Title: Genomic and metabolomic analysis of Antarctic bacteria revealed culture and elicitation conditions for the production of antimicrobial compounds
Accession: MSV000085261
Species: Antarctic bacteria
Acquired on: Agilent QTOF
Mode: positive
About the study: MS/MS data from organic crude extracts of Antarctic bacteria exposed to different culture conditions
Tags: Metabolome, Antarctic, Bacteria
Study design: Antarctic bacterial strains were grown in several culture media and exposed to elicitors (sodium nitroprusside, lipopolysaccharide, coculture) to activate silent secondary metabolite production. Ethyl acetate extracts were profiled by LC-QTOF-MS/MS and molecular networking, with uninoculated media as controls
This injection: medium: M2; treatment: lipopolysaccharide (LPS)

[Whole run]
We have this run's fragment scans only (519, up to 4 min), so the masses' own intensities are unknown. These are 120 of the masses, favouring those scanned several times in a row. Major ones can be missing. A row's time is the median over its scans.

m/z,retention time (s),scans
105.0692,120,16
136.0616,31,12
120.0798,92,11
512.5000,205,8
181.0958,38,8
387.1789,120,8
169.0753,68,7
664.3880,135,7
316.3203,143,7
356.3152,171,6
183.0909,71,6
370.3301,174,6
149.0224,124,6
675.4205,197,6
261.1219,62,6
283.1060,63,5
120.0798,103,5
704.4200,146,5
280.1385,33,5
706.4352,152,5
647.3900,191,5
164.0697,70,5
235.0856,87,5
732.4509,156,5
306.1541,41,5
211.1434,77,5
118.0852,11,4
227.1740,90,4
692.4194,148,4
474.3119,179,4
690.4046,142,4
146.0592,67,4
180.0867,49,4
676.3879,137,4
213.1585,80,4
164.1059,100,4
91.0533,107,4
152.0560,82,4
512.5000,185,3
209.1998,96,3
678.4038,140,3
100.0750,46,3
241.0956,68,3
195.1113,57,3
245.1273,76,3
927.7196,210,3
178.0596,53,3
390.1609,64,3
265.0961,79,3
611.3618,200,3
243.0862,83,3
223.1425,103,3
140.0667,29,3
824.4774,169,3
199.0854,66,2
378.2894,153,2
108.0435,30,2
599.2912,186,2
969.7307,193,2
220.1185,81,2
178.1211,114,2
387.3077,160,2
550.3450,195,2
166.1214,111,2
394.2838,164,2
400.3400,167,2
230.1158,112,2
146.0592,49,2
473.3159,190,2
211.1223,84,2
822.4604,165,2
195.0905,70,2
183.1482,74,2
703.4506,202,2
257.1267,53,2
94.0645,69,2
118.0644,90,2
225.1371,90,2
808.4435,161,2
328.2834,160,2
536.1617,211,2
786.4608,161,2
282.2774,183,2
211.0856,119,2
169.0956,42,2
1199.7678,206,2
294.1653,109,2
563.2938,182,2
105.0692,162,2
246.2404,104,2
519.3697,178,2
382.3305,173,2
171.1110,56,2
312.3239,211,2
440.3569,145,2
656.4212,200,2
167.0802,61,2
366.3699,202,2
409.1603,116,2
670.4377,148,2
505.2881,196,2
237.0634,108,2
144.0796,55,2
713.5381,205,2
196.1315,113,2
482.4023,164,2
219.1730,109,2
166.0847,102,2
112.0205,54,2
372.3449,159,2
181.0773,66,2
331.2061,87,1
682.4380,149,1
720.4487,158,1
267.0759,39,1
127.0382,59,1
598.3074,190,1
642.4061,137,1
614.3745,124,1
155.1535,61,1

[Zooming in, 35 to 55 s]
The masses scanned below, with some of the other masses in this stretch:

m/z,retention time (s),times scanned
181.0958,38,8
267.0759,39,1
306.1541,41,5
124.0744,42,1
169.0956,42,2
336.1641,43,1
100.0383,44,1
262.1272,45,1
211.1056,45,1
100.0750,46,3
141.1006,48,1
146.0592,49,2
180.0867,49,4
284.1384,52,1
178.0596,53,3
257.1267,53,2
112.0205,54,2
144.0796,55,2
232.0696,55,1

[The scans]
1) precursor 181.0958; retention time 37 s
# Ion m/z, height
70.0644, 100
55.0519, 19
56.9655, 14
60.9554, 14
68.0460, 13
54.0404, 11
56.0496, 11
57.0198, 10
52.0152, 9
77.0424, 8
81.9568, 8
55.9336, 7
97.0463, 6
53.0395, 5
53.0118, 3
Ion formula C9H13N2O2+; adduct and structure open. A better scan would help confirm this. Estimated probability 0.97.
Fragment ions: 70.0644: C4H8N+; 56.0496: C3H6N+; 53.0395: C4H5+

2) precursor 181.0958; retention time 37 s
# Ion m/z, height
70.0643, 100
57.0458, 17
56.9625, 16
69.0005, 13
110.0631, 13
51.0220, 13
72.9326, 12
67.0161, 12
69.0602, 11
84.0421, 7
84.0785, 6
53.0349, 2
Ion formula C9H13N2O2+; adduct and structure open. A better scan would help confirm this. Estimated probability 0.97.
Fragment ions: 70.0643: C4H8N+; 67.0161: C4H3O+; 57.0458: C2H5N2+; 51.0220: C4H3+

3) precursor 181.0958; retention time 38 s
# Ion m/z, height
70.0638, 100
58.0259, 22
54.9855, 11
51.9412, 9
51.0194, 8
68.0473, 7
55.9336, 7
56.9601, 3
Ion formula C9H13N2O2+; adduct and structure open. A better scan would help confirm this. Estimated probability 0.97.
Fragment ions: 70.0638: C4H8N+

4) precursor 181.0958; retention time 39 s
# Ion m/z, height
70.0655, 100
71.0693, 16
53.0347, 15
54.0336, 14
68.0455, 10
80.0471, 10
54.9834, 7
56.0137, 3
Ion formula C9H13N2O2+; adduct and structure open. A better scan would help confirm this. Estimated probability 0.96.
Fragment ions: 70.0655: C4H8N+; 54.0336: C3H4N+

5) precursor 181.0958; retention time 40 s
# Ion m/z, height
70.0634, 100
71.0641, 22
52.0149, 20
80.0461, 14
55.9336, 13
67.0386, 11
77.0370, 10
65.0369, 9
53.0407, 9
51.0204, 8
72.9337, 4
Ion formula C9H13N2O2+; adduct and structure open. A better scan would help confirm this. Estimated probability 0.97.
Fragment ions: 77.0370: C6H5+; 70.0634: C4H8N+; 65.0369: C5H5+

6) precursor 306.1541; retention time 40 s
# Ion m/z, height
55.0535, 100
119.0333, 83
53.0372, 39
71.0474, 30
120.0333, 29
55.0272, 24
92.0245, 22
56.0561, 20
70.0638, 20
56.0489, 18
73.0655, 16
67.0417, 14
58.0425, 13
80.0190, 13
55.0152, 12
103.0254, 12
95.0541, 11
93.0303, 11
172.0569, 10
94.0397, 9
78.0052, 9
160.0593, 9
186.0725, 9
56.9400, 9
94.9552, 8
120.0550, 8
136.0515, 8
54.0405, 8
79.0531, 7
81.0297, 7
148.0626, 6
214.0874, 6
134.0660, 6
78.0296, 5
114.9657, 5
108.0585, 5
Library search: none. No formula scored well. Low-mass fragments fit 70.0638 C4H8N+, 56.0489 C3H6N+, 55.0535 C4H7+.

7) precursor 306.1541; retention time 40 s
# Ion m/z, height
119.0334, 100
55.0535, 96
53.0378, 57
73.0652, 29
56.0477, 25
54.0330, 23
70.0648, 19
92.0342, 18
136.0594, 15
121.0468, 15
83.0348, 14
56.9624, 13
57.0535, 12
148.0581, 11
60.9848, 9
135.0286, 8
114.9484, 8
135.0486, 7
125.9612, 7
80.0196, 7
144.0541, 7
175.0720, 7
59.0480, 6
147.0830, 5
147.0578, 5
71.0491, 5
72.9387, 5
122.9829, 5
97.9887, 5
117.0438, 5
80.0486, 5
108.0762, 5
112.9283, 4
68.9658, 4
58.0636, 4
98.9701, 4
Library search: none. No formula scored well. Low-mass fragments fit 70.0648 C4H8N+, 59.0480 C3H7O+, 56.0477 C3H6N+, 55.0535 C4H7+, 54.0330 C3H4N+.

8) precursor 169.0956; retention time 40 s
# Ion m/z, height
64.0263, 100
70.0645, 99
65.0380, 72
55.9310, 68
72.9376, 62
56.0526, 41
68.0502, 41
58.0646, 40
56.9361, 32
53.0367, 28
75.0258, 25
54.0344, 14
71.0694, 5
Likely formula C8H12N2O2 ([M+H]+, ion C8H13N2O2+). A better scan would help confirm this. Estimated probability 0.88.
Fragment ions: 70.0645: C4H8N+ (loss of C4H5NO2); 68.0502: C4H6N+; 65.0380: C5H5+; 58.0646: C3H8N+; 54.0344: C3H4N+

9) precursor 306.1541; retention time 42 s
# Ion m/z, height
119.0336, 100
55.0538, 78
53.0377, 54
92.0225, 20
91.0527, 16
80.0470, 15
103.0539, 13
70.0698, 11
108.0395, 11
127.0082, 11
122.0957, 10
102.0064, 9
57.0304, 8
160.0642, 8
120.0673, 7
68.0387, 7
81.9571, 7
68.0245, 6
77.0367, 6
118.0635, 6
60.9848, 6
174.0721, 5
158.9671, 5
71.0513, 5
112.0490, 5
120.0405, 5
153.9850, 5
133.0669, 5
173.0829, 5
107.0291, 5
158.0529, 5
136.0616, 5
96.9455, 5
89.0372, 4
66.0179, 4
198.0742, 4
Best ion formula, uncertain: C14H20N5O3+. Estimated probability 0.57.
Ranked candidates for C14H19N5O3 [M+H]+: OCC1OC(n2cnc3c(NCC4CC4)ncnc32)CC1O, p=0.20; not listed, p=0.80
Fragment ions: 136.0616: C5H6N5+; 122.0957: C8H12N+; 119.0336: C5H3N4+; 118.0635: C8H8N+; 112.0490: C4H6N3O+; 103.0539: C8H7+; 92.0225: C4H2N3+; 91.0527: C7H7+; 89.0372: C7H5+; 77.0367: C6H5+; 55.0538: C4H7+; 53.0377: C4H5+

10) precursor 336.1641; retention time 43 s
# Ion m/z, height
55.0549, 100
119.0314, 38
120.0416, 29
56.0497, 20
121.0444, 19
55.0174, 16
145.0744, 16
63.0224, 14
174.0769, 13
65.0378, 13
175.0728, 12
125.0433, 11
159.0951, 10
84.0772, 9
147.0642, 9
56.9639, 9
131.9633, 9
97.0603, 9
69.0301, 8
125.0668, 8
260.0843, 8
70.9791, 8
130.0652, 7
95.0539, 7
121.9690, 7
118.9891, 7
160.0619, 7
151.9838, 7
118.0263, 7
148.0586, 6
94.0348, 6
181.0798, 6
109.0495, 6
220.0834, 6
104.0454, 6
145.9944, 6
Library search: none. No formula scored well. Low-mass fragments fit 130.0652 C9H8N+, 56.0497 C3H6N+, 55.0549 C4H7+, 55.0174 C3H3O+.

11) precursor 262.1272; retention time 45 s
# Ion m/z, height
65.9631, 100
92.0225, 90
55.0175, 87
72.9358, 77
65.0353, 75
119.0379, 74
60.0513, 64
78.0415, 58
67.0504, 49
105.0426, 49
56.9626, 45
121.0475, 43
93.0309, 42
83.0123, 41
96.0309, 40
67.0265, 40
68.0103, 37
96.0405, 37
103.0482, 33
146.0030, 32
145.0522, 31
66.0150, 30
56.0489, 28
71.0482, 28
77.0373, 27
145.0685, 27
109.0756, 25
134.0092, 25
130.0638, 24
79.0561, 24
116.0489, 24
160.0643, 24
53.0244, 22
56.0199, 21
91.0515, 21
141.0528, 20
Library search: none. No formula scored well. Low-mass fragments fit 56.0489 C3H6N+, 55.0175 C3H3O+.

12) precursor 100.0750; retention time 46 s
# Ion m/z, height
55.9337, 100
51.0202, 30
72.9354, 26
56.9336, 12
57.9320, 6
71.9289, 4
Best ion formula, uncertain: C5H10NO+. Some main peaks are unassigned, so the spectrum may be mixed.

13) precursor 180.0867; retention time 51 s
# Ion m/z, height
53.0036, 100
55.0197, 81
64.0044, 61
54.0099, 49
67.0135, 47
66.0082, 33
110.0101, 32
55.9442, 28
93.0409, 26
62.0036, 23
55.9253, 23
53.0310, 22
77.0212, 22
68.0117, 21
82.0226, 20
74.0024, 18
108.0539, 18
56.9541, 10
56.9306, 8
Likely formula C7H9N5O ([M+H]+, ion C7H10N5O+). A better scan would help confirm this. Estimated probability 0.78.
Ranked candidates for C7H9N5O [M+H]+: CN(C)c1nc2nc[nH]c2c(=O)[nH]1, p=0.10; not listed, p=0.90
Fragment ions: 108.0539: C5H6N3+ (loss of C2H4N2O); 62.0036: C4N+; 53.0036: C3HO+

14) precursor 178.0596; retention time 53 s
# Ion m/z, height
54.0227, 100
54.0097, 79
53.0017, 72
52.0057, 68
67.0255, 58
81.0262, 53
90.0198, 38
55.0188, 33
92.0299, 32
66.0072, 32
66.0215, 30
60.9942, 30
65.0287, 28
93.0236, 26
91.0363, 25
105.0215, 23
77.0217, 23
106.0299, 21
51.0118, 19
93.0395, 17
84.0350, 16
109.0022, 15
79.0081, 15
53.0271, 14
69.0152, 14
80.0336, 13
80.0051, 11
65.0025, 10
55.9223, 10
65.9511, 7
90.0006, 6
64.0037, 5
Best ion formula, uncertain: C8H8N3O2+. A better scan would help confirm this. Estimated probability 0.73.
Fragment ions: 109.0022: C4HN2O2+ (loss of C4H7N); 106.0299: C6H4NO+ (loss of C2H4N2O); 65.0025: C4HO+; 55.0188: C3H3O+; 53.0017: C3HO+

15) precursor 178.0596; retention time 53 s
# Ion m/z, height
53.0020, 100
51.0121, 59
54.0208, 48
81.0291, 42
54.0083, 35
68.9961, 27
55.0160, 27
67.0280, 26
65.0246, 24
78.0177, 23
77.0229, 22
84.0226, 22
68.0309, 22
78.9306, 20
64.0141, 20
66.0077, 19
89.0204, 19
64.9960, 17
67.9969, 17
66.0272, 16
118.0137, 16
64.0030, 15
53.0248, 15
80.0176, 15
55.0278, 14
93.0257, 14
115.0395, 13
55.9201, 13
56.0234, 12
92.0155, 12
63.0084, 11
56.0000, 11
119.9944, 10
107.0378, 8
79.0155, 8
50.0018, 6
Best ion formula, uncertain: C8H8N3O2+. A better scan would help confirm this. Estimated probability 0.72.
Fragment ions: 68.9961: C3HO2+; 67.0280: C3H3N2+; 55.0278: C2H3N2+; 53.0020: C3HO+; 50.0018: C3N+

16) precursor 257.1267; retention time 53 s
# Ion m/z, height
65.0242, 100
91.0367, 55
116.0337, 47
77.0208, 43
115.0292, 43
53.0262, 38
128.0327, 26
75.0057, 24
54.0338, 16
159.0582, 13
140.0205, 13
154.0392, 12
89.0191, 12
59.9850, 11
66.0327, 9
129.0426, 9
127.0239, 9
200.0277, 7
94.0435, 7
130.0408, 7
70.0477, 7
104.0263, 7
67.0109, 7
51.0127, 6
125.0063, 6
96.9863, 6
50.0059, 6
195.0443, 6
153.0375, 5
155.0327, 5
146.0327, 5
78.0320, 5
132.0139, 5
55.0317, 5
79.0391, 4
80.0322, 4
Ion formula C15H17N2O2+; adduct and structure open. A better scan would help confirm this. Some main peaks are unassigned, so the spectrum may be mixed.

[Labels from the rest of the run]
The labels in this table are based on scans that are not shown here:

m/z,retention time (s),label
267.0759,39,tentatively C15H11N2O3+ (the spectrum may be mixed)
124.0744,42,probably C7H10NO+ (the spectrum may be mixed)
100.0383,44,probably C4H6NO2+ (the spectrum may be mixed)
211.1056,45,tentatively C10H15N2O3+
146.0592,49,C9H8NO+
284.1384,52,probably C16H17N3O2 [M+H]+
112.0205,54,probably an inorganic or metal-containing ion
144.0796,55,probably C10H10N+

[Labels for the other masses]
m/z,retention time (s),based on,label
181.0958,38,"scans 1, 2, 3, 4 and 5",probably C9H13N2O2+
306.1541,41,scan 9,tentatively C14H20N5O3+
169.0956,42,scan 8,probably C8H12N2O2 [M+H]+
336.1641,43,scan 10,no label
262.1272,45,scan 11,no label
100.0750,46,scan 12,tentatively C5H10NO+ (the spectrum may be mixed)
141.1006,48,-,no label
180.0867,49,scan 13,probably C7H9N5O [M+H]+
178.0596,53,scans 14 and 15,tentatively C8H8N3O2+
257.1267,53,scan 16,probably C15H17N2O2+ (the spectrum may be mixed)
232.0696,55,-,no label